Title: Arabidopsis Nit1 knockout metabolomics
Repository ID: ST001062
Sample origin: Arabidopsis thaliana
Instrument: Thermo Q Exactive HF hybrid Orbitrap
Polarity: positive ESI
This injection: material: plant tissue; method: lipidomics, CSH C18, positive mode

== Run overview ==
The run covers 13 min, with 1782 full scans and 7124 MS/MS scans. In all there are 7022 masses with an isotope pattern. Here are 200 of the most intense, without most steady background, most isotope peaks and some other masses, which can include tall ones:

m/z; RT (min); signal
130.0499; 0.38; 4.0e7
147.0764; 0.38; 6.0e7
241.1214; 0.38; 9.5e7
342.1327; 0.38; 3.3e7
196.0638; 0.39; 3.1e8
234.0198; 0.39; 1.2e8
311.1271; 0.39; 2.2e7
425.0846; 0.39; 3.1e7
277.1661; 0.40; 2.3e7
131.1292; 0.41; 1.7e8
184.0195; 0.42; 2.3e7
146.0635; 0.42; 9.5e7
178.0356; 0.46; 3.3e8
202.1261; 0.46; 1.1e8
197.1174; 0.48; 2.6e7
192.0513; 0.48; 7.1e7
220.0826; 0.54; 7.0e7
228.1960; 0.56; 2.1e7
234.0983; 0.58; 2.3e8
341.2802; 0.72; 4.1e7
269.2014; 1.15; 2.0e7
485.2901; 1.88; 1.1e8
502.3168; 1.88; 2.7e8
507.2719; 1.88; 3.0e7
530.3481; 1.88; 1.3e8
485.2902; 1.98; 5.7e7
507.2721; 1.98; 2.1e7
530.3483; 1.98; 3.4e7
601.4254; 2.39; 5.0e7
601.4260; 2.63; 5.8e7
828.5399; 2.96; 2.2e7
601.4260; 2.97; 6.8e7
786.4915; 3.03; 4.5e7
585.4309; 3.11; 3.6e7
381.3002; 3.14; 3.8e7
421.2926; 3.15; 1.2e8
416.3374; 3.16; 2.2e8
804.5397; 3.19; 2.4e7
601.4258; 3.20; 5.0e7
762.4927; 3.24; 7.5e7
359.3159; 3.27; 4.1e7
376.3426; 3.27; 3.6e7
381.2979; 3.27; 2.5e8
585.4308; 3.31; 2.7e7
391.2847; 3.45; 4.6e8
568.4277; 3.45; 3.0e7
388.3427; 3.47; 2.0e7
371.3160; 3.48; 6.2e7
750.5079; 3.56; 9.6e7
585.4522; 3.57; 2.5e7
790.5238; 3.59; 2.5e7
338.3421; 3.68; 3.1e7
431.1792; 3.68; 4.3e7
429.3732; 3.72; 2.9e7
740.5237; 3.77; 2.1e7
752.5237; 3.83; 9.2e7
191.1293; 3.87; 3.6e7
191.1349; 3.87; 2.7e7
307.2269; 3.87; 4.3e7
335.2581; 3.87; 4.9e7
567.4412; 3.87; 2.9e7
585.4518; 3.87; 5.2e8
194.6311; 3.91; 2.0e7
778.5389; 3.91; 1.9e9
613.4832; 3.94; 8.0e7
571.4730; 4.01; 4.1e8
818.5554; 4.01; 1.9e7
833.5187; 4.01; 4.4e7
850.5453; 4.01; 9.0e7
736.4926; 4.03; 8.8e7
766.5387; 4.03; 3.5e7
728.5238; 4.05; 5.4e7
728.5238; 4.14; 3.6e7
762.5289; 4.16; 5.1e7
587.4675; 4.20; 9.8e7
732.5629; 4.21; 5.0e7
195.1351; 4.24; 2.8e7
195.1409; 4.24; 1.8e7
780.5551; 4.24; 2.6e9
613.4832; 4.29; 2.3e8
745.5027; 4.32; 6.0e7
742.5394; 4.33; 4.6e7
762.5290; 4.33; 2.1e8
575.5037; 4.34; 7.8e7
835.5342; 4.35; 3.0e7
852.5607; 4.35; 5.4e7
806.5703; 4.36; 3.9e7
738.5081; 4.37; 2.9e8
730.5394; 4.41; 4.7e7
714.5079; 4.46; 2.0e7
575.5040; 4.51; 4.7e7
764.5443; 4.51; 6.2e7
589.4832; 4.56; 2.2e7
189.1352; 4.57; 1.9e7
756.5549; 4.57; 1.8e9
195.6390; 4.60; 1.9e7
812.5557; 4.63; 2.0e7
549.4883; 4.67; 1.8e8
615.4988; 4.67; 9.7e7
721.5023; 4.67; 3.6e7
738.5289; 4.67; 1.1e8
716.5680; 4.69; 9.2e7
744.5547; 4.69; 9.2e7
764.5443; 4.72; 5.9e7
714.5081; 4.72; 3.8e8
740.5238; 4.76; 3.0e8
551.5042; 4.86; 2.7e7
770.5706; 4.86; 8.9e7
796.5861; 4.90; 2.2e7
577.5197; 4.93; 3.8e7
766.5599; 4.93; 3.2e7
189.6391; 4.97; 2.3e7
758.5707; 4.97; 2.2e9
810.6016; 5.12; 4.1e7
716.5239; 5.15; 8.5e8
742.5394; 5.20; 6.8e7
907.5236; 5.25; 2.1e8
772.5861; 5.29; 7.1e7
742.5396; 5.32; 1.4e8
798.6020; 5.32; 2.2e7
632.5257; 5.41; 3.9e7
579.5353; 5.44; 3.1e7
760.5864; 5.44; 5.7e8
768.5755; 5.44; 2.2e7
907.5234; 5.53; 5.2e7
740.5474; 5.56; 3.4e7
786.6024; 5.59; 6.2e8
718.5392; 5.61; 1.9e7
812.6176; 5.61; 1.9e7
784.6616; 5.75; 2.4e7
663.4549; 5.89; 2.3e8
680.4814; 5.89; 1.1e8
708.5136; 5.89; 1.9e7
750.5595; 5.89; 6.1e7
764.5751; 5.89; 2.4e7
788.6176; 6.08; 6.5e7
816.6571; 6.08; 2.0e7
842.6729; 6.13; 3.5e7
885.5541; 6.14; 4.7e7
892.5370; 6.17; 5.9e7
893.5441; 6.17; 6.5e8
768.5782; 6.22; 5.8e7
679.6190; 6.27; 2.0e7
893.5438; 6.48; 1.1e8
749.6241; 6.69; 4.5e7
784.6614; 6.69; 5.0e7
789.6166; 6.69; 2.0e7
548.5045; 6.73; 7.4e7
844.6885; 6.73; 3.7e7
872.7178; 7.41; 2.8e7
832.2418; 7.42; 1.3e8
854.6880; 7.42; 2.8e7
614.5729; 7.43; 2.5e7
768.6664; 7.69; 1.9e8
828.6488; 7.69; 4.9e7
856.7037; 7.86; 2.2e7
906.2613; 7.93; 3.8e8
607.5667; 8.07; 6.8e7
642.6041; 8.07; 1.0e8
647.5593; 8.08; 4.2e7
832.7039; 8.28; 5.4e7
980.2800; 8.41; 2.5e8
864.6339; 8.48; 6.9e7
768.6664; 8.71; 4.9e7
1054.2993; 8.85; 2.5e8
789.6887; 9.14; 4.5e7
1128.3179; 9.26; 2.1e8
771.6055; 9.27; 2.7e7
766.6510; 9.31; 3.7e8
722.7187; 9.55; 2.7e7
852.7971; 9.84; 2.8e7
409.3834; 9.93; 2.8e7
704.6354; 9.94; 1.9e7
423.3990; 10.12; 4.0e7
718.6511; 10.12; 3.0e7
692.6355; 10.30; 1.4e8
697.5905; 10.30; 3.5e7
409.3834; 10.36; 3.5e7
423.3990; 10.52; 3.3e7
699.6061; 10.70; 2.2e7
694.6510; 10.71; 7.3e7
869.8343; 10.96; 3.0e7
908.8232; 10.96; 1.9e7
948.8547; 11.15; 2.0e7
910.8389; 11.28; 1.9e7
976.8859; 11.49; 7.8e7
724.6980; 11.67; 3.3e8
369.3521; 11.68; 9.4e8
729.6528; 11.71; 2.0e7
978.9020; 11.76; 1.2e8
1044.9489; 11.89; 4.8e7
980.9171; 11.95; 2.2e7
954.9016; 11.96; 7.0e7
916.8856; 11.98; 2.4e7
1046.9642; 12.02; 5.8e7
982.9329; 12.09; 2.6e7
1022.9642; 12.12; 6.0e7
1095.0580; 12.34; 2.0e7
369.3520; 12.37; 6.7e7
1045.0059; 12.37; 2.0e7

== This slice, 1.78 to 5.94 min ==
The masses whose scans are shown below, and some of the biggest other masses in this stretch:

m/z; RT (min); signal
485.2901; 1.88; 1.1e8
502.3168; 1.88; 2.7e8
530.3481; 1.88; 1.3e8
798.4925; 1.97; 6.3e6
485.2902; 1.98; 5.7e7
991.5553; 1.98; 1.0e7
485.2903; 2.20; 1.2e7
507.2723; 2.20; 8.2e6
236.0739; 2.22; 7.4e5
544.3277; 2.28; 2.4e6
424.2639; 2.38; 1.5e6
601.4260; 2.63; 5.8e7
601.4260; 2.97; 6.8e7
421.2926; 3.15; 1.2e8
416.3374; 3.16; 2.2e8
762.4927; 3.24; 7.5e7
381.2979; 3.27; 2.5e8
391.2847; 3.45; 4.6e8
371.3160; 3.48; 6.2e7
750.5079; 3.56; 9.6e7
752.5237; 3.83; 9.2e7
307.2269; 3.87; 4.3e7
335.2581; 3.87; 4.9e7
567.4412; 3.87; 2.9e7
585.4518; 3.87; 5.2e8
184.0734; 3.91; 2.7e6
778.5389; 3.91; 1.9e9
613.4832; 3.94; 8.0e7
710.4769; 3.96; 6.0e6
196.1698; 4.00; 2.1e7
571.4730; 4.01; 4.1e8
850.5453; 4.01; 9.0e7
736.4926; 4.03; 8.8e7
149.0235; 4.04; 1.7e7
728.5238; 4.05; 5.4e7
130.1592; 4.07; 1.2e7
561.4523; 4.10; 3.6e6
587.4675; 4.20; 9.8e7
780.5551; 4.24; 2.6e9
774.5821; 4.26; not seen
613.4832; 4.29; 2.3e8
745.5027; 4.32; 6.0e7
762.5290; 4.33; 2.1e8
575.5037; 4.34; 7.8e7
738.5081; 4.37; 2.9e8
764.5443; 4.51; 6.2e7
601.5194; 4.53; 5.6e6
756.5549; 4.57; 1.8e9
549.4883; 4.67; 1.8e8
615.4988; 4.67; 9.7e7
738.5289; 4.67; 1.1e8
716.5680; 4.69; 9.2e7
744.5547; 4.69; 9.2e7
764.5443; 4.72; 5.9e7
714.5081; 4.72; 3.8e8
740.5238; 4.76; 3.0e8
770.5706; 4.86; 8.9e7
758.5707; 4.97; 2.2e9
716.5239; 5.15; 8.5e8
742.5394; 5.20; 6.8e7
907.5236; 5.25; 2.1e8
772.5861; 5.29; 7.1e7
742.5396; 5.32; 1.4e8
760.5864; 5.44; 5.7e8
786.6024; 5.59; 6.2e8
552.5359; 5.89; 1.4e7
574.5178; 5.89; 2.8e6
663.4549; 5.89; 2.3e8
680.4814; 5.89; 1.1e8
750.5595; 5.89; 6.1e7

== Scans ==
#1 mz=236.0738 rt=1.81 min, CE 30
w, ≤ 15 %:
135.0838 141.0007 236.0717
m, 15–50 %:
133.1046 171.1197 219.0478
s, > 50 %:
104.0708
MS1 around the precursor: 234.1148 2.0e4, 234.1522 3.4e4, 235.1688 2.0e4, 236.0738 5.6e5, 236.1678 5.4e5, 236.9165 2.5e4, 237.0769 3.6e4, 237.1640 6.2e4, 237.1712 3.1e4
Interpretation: Best ion formula, uncertain: C12H14NO2S+. This ion alone may not settle the call.
Peak formulas, by exact mass:
  141.0007 C6H5O2S+ (C6H9N lost)
  219.0478 C12H11O2S+ (NH3 lost)
  236.0717 C12H14NO2S+ precursor

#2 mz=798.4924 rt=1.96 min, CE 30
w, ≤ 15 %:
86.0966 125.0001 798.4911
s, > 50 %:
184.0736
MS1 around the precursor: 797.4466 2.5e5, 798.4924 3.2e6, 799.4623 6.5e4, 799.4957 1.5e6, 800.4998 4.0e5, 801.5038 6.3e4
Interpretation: Best ion formula, uncertain: C42H73NO11P+. Likely class: Glycerophospholipids.
Peak formulas, by exact mass:
  86.0966 C5H12N+
  125.0001 C2H6O4P+
  184.0736 C5H15NO4P+
  798.4911 C42H73NO11P+ precursor

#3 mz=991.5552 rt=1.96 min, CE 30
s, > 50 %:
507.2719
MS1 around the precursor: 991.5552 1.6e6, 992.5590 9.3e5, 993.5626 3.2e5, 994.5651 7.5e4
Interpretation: Likely CCCc1ccc(C2OC(C(O)CO)C3OC(c4ccc(CCC)cc4)OC(CCC)C3O2)cc1 (C29H40O6, [2M+Na]+). Likely class: Benzene and substituted derivatives. This ion alone may not settle the call.
Peak formulas, by exact mass:
  507.2719 C29H40NaO6+

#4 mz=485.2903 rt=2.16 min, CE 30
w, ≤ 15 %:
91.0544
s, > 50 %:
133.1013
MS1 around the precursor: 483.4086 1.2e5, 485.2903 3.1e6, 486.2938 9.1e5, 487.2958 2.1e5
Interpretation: C29H40O6, [M+H]+: CCCc1ccc(C2OC(C(O)CO)C3OC(c4ccc(CCC)cc4)OC(CCC)C3O2)cc1 or an isomer (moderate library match). Compound class: Benzenoids > Benzene and substituted derivatives.
Peak formulas, by exact mass:
  91.0544 C7H7+
  133.1013 C10H13+

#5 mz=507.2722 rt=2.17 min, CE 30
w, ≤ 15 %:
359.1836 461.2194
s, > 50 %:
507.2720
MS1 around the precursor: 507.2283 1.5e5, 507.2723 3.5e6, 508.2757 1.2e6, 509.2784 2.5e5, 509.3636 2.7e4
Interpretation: Comes out with scan 4, and the two masses fit one molecule, C29H40O6, as [M+H]+ there and [M+Na]+ here. That would make the ion C29H40NaO6+.
Possible structures for C29H40O6 [M+Na]+ (probability):
  23% CCCc1ccc(C2OC(C(O)CO)C3OC(c4ccc(CCC)cc4)OC(CCC)C3O2)cc1
  77% none of these
Peak formulas, by exact mass:
  359.1836 C19H28NaO5+ (C10H12O lost)
  507.2720 C29H40NaO6+ precursor

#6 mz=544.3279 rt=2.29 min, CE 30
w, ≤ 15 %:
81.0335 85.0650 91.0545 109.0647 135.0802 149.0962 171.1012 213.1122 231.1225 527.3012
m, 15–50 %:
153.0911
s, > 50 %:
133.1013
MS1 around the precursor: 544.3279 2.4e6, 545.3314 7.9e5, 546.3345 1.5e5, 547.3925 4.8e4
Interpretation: The ion is C31H46NO7+.
Peak formulas, by exact mass:
  85.0650 C5H9O+
  91.0545 C7H7+
  133.1013 C10H13+
  149.0962 C10H13O+
  153.0911 C9H13O2+
  171.1012 C9H15O3+
  213.1122 C11H17O4+
  231.1225 C11H19O5+

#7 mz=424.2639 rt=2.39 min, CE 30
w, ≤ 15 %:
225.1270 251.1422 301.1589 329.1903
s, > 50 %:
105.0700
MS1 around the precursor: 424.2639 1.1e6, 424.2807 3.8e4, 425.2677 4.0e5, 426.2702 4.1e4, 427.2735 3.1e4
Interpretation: The ion is C30H34NO+.
Possible structures for C30H30O [M+NH4]+ (probability):
  23% 2,4,5-tris(1-phenylethyl)phenol, CC(c1ccccc1)c1cc(C(C)c2ccccc2)c(C(C)c2ccccc2)cc1O
  14% 2,3,6-tris(1-phenylethyl)phenol, CC(c1ccccc1)c1ccc(C(C)c2ccccc2)c(C(C)c2ccccc2)c1O
  8% 2,4,6-tris(1-phenylethyl)phenol, CC(c1ccccc1)c1cc(C(C)c2ccccc2)c(O)c(C(C)c2ccccc2)c1
  5% 2,3,5-tris(1-phenylethyl)phenol, CC(c1ccccc1)c1cc(O)c(C(C)c2ccccc2)c(C(C)c2ccccc2)c1
  4% 3,4,5-tris(1-phenylethyl)phenol, CC(c1ccccc1)c1cc(O)cc(C(C)c2ccccc2)c1C(C)c1ccccc1
  46% none of these
Peak formulas, by exact mass:
  105.0700 C8H9+
  225.1270 C16H17O+ (C14H17N lost)
  301.1589 C22H21O+ (C8H13N lost)
  329.1903 C24H25O+ (C6H9N lost)

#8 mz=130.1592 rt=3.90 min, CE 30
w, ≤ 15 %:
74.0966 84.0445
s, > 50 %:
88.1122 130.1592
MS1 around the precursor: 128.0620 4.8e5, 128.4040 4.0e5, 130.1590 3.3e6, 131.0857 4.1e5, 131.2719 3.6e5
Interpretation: The ion is C8H20N+. Likely class: Organonitrogen compounds.
Peak formulas, by exact mass:
  74.0966 C4H12N+ (C4H8 lost)
  88.1122 C5H14N+ (C3H6 lost)
  130.1592 C8H20N+ precursor

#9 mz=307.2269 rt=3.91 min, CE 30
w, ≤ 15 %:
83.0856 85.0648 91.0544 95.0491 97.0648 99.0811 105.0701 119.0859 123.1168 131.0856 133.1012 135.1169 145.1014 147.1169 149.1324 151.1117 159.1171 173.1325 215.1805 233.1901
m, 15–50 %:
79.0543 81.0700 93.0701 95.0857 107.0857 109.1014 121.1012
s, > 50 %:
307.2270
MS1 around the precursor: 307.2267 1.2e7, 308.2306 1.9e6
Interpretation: The ion is C19H31O3+.
Peak formulas, by exact mass:
  79.0543 C6H7+
  81.0700 C6H9+
  83.0856 C6H11+
  91.0544 C7H7+
  93.0701 C7H9+
  95.0857 C7H11+
  97.0648 C6H9O+
  99.0811 C6H11O+
  105.0701 C8H9+
  107.0857 C8H11+
  109.1014 C8H13+ (C11H18O3 lost)
  119.0859 C9H11+ (C10H20O3 lost)
  123.1168 C9H15+ (C10H16O3 lost)
  131.0856 C10H11+ (C9H20O3 lost)
  133.1012 C10H13+ (C9H18O3 lost)
  135.1169 C10H15+ (C9H16O3 lost)
  145.1014 C11H13+ (C8H18O3 lost)
  147.1169 C11H15+ (C8H16O3 lost)
  149.1324 C11H17+ (C8H14O3 lost)
  151.1117 C10H15O+ (C9H16O2 lost)
  159.1171 C12H15+ (C7H16O3 lost)
  173.1325 C13H17+ (C6H14O3 lost)
  215.1805 C16H23+ (C3H8O3 lost)
  233.1901 C16H25O+ (C3H6O2 lost)
  307.2270 C19H31O3+ precursor

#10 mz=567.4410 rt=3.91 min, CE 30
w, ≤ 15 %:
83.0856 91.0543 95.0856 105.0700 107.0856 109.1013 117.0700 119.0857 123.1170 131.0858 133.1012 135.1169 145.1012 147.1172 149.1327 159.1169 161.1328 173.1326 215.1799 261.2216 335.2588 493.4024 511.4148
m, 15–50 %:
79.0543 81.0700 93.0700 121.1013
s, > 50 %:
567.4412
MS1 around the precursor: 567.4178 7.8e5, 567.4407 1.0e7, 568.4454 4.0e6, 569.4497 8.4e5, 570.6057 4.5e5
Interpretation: The ion is C37H59O4+.
Peak formulas, by exact mass:
  79.0543 C6H7+
  81.0700 C6H9+
  83.0856 C6H11+
  91.0543 C7H7+
  93.0700 C7H9+
  95.0856 C7H11+
  105.0700 C8H9+
  107.0856 C8H11+
  109.1013 C8H13+
  117.0700 C9H9+
  119.0857 C9H11+
  123.1170 C9H15+
  131.0858 C10H11+
  133.1012 C10H13+
  135.1169 C10H15+
  145.1012 C11H13+
  147.1172 C11H15+
  149.1327 C11H17+
  159.1169 C12H15+
  161.1328 C12H17+
  173.1326 C13H17+
  215.1799 C16H23+
  261.2216 C18H29O+
  335.2588 C21H35O3+
  511.4148 C34H55O3+ (C3H4O lost)
  567.4412 C37H59O4+ precursor

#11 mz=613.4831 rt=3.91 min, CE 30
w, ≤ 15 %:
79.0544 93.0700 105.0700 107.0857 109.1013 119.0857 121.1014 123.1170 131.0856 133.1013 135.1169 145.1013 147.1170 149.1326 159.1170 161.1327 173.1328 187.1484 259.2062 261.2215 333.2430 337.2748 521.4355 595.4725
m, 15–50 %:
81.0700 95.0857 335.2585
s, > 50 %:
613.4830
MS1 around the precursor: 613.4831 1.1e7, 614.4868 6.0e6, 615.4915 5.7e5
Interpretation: The ion is C39H65O5+. Likely class: Glycerolipids.
Peak formulas, by exact mass:
  79.0544 C6H7+
  81.0700 C6H9+
  93.0700 C7H9+
  95.0857 C7H11+
  105.0700 C8H9+
  107.0857 C8H11+
  109.1013 C8H13+
  119.0857 C9H11+
  123.1170 C9H15+
  131.0856 C10H11+
  133.1013 C10H13+
  135.1169 C10H15+
  145.1013 C11H13+
  147.1170 C11H15+
  149.1326 C11H17+
  159.1170 C12H15+
  161.1327 C12H17+
  173.1328 C13H17+
  187.1484 C14H19+
  259.2062 C18H27O+
  261.2215 C18H29O+
  333.2430 C21H33O3+
  335.2585 C21H35O3+
  337.2748 C21H37O3+
  521.4355 C36H57O2+ (C3H8O3 lost)
  595.4725 C39H63O4+ (H2O lost)
  613.4830 C39H65O5+ precursor

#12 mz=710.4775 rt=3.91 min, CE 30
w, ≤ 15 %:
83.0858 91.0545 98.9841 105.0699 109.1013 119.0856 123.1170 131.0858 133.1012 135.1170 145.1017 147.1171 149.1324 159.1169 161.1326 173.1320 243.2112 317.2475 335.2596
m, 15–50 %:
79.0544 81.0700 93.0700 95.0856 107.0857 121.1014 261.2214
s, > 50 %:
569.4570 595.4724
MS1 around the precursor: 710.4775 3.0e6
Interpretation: PE 34:5, C39H68NO8P, [M+H]+; phosphatidylethanolamine by its class-specific fragments.
Peak formulas, by exact mass:
  79.0544 C6H7+
  81.0700 C6H9+
  83.0858 C6H11+
  91.0545 C7H7+
  93.0700 C7H9+
  95.0856 C7H11+
  105.0699 C8H9+
  107.0857 C8H11+
  109.1013 C8H13+
  119.0856 C9H11+
  123.1170 C9H15+
  131.0858 C10H11+
  133.1012 C10H13+
  135.1170 C10H15+
  145.1017 C11H13+
  147.1171 C11H15+
  149.1324 C11H17+
  159.1169 C12H15+
  161.1326 C12H17+
  173.1320 C13H17+
  243.2112 C18H27+
  261.2214 C18H29O+
  317.2475 C21H33O2+
  569.4570 C37H61O4+ (C2H8NO4P lost)
  595.4724 C35H66NO4P+•

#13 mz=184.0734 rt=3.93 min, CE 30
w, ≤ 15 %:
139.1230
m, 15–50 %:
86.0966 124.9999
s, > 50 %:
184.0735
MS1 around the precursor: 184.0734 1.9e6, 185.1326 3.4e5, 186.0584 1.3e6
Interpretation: The ion is C5H15NO4P+. May be an in-source fragment.
Peak formulas, by exact mass:
  86.0966 C5H12N+ (H3PO4 lost)
  124.9999 C2H6O4P+ (C3H9N lost)
  184.0735 C5H15NO4P+ precursor

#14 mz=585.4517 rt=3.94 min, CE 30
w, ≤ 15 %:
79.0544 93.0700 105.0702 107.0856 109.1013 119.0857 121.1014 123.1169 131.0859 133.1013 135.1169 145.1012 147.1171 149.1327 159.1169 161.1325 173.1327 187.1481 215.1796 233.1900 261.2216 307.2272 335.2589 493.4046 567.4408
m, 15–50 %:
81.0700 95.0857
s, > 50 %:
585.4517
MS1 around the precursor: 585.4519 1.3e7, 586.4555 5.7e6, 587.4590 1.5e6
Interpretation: The ion is C37H61O5+.
Peak formulas, by exact mass:
  79.0544 C6H7+
  81.0700 C6H9+
  93.0700 C7H9+
  95.0857 C7H11+
  105.0702 C8H9+
  107.0856 C8H11+
  109.1013 C8H13+
  119.0857 C9H11+
  123.1169 C9H15+
  131.0859 C10H11+
  133.1013 C10H13+
  135.1169 C10H15+
  145.1012 C11H13+
  147.1171 C11H15+
  149.1327 C11H17+
  159.1169 C12H15+
  161.1325 C12H17+
  173.1327 C13H17+
  187.1481 C14H19+
  215.1796 C16H23+
  233.1900 C16H25O+
  261.2216 C18H29O+
  307.2272 C19H31O3+
  335.2589 C21H35O3+
  493.4046 C34H53O2+ (C3H8O3 lost)
  567.4408 C37H59O4+ (H2O lost)
  585.4517 C37H61O5+ precursor

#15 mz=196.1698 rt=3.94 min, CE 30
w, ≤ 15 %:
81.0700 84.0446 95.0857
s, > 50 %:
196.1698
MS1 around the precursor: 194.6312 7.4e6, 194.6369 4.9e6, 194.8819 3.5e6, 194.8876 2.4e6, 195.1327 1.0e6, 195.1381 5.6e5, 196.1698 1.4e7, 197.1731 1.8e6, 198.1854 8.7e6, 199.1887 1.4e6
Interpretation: The ion is C12H22NO+.
Peak formulas, by exact mass:
  81.0700 C6H9+ (C6H13NO lost)
  84.0446 C4H6NO+ (C8H16 lost)
  95.0857 C7H11+ (C5H11NO lost)
  196.1698 C12H22NO+ precursor

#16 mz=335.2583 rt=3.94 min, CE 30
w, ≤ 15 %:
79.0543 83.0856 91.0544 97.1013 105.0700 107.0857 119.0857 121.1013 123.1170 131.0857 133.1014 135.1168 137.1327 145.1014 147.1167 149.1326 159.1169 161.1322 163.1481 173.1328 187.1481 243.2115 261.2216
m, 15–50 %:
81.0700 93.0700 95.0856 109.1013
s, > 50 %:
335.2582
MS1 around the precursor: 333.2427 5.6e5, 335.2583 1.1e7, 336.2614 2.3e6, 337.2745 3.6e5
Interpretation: Elutes with scan 10, which has this ion among its fragments, so it may be a piece formed before the scan. From this scan alone: The ion is C21H35O3+. May be an in-source fragment.
Peak formulas, by exact mass:
  79.0543 C6H7+
  81.0700 C6H9+
  83.0856 C6H11+
  91.0544 C7H7+
  93.0700 C7H9+
  95.0856 C7H11+
  97.1013 C7H13+
  105.0700 C8H9+
  107.0857 C8H11+
  109.1013 C8H13+
  119.0857 C9H11+
  123.1170 C9H15+
  131.0857 C10H11+
  133.1014 C10H13+
  135.1168 C10H15+
  137.1327 C10H17+ (C11H18O3 lost)
  145.1014 C11H13+ (C10H22O3 lost)
  147.1167 C11H15+ (C10H20O3 lost)
  149.1326 C11H17+ (C10H18O3 lost)
  159.1169 C12H15+ (C9H20O3 lost)
  161.1322 C12H17+ (C9H18O3 lost)
  163.1481 C12H19+ (C9H16O3 lost)
  173.1328 C13H17+ (C8H18O3 lost)
  187.1481 C14H19+ (C7H16O3 lost)
  243.2115 C18H27+ (C3H8O3 lost)
  261.2216 C18H29O+ (C3H6O2 lost)
  335.2582 C21H35O3+ precursor

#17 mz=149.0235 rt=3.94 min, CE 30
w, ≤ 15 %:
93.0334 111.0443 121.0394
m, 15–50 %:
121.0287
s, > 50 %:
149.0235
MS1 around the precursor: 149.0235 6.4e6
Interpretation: The ion is C8H5O3+.
Peak formulas, by exact mass:
  93.0334 C6H5O+ (C2O2 lost)
  121.0287 C7H5O2+ (CO lost)
  149.0235 C8H5O3+ precursor

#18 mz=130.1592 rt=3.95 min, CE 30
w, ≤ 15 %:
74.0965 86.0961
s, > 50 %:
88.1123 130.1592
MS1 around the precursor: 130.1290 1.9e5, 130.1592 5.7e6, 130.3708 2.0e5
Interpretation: The ion is C8H20N+. Likely class: Organonitrogen compounds.
Peak formulas, by exact mass:
  74.0965 C4H12N+ (C4H8 lost)
  88.1123 C5H14N+ (C3H6 lost)
  130.1592 C8H20N+ precursor

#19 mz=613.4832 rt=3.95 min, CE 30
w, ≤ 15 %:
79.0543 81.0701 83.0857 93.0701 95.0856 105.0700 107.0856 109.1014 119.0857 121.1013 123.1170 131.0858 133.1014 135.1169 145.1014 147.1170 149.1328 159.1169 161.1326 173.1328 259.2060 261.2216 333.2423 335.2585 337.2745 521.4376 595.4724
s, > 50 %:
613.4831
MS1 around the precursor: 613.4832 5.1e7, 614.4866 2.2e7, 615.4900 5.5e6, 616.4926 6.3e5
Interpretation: The ion is C39H65O5+. Likely class: Glycerolipids.
Peak formulas, by exact mass:
  79.0543 C6H7+
  81.0701 C6H9+
  83.0857 C6H11+
  93.0701 C7H9+
  95.0856 C7H11+
  105.0700 C8H9+
  107.0856 C8H11+
  109.1014 C8H13+
  119.0857 C9H11+
  123.1170 C9H15+
  131.0858 C10H11+
  133.1014 C10H13+
  135.1169 C10H15+
  145.1014 C11H13+
  147.1170 C11H15+
  149.1328 C11H17+
  159.1169 C12H15+
  161.1326 C12H17+
  173.1328 C13H17+
  259.2060 C18H27O+
  261.2216 C18H29O+
  333.2423 C21H33O3+
  335.2585 C21H35O3+
  337.2745 C21H37O3+
  595.4724 C39H63O4+ (H2O lost)
  613.4831 C39H65O5+ precursor

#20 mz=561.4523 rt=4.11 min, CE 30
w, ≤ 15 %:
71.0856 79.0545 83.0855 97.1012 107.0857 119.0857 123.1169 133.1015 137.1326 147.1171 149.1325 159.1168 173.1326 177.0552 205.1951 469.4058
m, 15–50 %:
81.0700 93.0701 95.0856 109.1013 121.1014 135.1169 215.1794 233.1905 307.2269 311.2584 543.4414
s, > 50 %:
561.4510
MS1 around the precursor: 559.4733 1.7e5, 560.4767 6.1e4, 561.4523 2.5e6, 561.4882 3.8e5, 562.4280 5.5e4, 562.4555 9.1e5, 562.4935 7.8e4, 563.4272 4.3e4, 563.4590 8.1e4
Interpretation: Best ion formula, uncertain: C35H61O5+.
Peak formulas, by exact mass:
  71.0856 C5H11+
  79.0545 C6H7+
  81.0700 C6H9+
  83.0855 C6H11+
  93.0701 C7H9+
  95.0856 C7H11+
  97.1012 C7H13+
  107.0857 C8H11+
  109.1013 C8H13+
  119.0857 C9H11+
  123.1169 C9H15+
  133.1015 C10H13+
  135.1169 C10H15+
  137.1326 C10H17+
  147.1171 C11H15+
  149.1325 C11H17+
  159.1168 C12H15+
  173.1326 C13H17+
  177.0552 C10H9O3+
  205.1951 C15H25+
  215.1794 C16H23+
  233.1905 C16H25O+
  307.2269 C19H31O3+
  311.2584 C19H35O3+
  469.4058 C32H53O2+ (C3H8O3 lost)
  543.4414 C35H59O4+ (H2O lost)
  561.4510 C35H61O5+ precursor

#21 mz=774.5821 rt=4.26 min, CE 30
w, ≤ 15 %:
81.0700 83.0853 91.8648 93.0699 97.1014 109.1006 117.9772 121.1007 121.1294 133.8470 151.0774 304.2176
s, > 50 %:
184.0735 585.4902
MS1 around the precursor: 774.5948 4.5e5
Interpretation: By mass alone: 97.1014 C7H13+, 93.0699 C7H9+, 83.0853 C6H11+, 81.0700 C6H9+.

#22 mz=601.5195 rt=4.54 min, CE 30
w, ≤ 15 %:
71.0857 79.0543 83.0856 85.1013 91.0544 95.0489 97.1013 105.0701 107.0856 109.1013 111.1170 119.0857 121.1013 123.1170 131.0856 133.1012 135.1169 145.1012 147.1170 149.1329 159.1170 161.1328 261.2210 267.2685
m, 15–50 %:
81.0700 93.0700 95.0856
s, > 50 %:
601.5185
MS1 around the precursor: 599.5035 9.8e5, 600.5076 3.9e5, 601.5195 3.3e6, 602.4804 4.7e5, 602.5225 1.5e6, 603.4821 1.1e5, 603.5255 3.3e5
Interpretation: C39H69O4+; most likely C39H70O5 as [M+H-H2O]+. No structure assigned. Likely class: Glycerolipids.
Peak formulas, by exact mass:
  71.0857 C5H11+
  79.0543 C6H7+
  81.0700 C6H9+
  83.0856 C6H11+
  85.1013 C6H13+
  91.0544 C7H7+
  93.0700 C7H9+
  95.0489 C6H7O+
  95.0856 C7H11+
  97.1013 C7H13+
  105.0701 C8H9+
  107.0856 C8H11+
  109.1013 C8H13+
  111.1170 C8H15+
  119.0857 C9H11+
  123.1170 C9H15+
  131.0856 C10H11+
  133.1012 C10H13+
  135.1169 C10H15+
  145.1012 C11H13+
  147.1170 C11H15+
  149.1329 C11H17+
  159.1170 C12H15+
  161.1328 C12H17+
  261.2210 C18H29O+
  267.2685 C18H35O+
  601.5185 C39H69O4+ precursor

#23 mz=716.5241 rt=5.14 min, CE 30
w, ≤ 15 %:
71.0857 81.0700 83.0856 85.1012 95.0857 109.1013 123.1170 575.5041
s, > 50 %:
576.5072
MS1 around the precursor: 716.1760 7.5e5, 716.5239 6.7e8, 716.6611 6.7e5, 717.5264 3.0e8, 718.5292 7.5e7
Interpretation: The ion is C39H75NO8P+.

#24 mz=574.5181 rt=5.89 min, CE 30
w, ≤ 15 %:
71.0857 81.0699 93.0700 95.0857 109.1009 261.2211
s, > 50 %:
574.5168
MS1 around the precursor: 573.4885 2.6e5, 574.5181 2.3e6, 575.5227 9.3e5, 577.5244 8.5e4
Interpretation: A weak lead: Cer 35:1;O2, C35H69NO3, [M+Na]+. This ion alone may not settle the call.
Peak formulas, by exact mass:
  71.0857 C5H11+
  81.0699 C6H9+
  93.0700 C7H9+
  95.0857 C7H11+
  109.1009 C8H13+
  261.2211 C18H29O+
  574.5168 C35H69NNaO3+ precursor

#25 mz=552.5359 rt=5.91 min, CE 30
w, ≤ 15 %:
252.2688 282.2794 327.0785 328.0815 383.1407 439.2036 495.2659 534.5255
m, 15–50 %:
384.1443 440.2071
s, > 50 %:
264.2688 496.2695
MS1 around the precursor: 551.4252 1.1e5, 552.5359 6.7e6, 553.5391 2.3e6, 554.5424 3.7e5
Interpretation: Elutes with scan 24, and the two masses fit one molecule, C35H69NO3, as [M+Na]+ there and [M+H]+ here. Cer 18:1;O2/17:0, C35H69NO3, [M+H]+; ceramide by its class-specific fragments. Double-bond positions are not determined.
Peak formulas, by exact mass:
  252.2688 C17H34N+
  264.2688 C18H34N+
  282.2794 C18H36NO+
  534.5255 C35H68NO2+ (H2O lost)

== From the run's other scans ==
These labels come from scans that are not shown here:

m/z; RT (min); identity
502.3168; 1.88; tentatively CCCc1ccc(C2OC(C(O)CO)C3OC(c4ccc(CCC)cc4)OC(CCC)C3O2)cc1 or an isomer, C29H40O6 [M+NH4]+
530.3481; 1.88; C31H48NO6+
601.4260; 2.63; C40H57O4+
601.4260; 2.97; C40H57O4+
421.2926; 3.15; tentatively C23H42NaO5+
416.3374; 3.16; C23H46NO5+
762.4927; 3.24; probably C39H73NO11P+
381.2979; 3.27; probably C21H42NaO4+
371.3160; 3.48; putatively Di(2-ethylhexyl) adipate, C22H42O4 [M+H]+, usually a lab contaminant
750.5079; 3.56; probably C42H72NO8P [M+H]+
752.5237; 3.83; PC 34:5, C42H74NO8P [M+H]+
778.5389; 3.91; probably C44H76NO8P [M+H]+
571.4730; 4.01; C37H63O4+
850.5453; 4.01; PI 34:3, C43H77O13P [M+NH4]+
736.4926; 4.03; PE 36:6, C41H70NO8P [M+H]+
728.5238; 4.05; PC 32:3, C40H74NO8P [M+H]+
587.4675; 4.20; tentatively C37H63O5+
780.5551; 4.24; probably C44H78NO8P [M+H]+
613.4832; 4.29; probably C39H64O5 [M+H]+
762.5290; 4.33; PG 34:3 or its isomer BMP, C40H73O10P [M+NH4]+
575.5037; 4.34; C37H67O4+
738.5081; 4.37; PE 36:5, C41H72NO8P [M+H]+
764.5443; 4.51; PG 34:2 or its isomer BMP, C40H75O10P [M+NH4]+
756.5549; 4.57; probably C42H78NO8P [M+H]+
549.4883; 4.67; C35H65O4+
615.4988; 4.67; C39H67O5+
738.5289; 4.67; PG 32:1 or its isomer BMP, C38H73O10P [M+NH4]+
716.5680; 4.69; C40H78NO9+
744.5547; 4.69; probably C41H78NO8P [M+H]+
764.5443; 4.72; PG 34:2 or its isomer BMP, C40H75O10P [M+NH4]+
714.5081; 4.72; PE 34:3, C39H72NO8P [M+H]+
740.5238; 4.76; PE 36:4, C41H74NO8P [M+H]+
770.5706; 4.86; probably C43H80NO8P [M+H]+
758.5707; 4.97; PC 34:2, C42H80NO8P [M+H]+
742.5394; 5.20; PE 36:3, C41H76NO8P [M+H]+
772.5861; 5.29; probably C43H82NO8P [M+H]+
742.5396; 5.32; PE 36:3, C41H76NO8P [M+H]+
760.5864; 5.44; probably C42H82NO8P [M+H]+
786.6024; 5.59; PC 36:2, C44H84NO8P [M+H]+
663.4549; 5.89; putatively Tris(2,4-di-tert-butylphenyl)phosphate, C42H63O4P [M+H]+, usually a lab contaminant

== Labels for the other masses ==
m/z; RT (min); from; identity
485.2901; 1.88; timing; probably [M+H]+ of the molecule that gives 502.3168 (C29H40O6)
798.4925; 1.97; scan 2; tentatively C42H73NO11P+
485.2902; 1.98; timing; probably [M+H]+ of the molecule that gives 991.5553 (C29H40O6)
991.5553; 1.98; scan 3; likely CCCc1ccc(C2OC(C(O)CO)C3OC(c4ccc(CCC)cc4)OC(CCC)C3O2)cc1, C29H40O6 [2M+Na]+
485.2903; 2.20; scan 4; tentatively CCCc1ccc(C2OC(C(O)CO)C3OC(c4ccc(CCC)cc4)OC(CCC)C3O2)cc1 or an isomer, C29H40O6 [M+H]+
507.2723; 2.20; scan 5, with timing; probably [M+Na]+ of the molecule that gives 485.2903 (C29H40O6)
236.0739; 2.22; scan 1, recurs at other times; tentatively C12H14NO2S+ (perhaps background, or a peak's tail)
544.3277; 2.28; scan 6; C31H46NO7+
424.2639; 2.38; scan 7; C30H34NO+
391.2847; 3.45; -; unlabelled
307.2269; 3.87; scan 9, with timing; C19H31O3+, probably an in-source fragment of the molecule that gives 585.4518 (C37H61O5+)
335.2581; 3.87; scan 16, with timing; C21H35O3+, probably an in-source fragment of the molecule that gives 585.4518 (C37H61O5+)
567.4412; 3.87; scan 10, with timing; C37H59O4+, probably an in-source fragment of the molecule that gives 585.4518 (C37H61O5+)
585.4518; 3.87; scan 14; C37H61O5+
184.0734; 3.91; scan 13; C5H15NO4P+
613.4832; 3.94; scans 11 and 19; C39H65O5+
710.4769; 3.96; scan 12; PE 34:5, C39H68NO8P [M+H]+
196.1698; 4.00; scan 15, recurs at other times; C12H22NO+ (perhaps background, or a peak's tail)
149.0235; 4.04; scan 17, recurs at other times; C8H5O3+ (perhaps background, or a peak's tail)
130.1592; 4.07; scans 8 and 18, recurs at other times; C8H20N+ (perhaps background, or a peak's tail)
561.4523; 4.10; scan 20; tentatively C35H61O5+
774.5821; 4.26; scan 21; unlabelled
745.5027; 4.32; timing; probably [M+H]+ of the molecule that gives 762.5290 (PG 34:3 or its isomer BMP)
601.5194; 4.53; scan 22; probably C39H70O5 [M+H-H2O]+
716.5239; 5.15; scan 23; probably C39H75NO8P+
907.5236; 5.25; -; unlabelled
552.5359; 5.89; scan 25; Cer 18:1;O2/17:0, C35H69NO3 [M+H]+
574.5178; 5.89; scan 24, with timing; probably [M+Na]+ of the molecule that gives 552.5359 (Cer 18:1;O2/17:0)
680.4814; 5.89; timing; probably [M+NH4]+ of the molecule that gives 663.4549 (putatively Tris(2,4-di-tert-butylphenyl)phosphate), usually a lab contaminant
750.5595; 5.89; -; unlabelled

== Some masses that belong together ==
- At 1.88 min, 2 masses probably come from one molecule, tentatively CCCc1ccc(C2OC(C(O)CO)C3OC(c4ccc(CCC)cc4)OC(CCC)C3O2)cc1 or an isomer (C29H40O6): 502.3168 [M+NH4]+ and 485.2901 [M+H]+.
- At 1.98 min, 2 masses probably come from one molecule, likely CCCc1ccc(C2OC(C(O)CO)C3OC(c4ccc(CCC)cc4)OC(CCC)C3O2)cc1 (C29H40O6): 991.5553 [2M+Na]+ and 485.2902 [M+H]+.
- At 2.20 min, 2 masses probably come from one molecule, tentatively CCCc1ccc(C2OC(C(O)CO)C3OC(c4ccc(CCC)cc4)OC(CCC)C3O2)cc1 or an isomer (C29H40O6): 485.2903 [M+H]+ and 507.2723 [M+Na]+.
- At 4.33 min, 2 masses probably come from one molecule, PG 34:3 or its isomer BMP (C40H73O10P): 762.5290 [M+NH4]+ and 745.5027 [M+H]+.
- At 5.89 min, 2 masses probably come from one molecule, Cer 18:1;O2/17:0 (C35H69NO3): 552.5359 [M+H]+ and 574.5178 [M+Na]+.
- At 5.89 min, 2 masses probably come from one molecule, putatively Tris(2,4-di-tert-butylphenyl)phosphate (C42H63O4P), usually a lab contaminant: 663.4549 [M+H]+ and 680.4814 [M+NH4]+.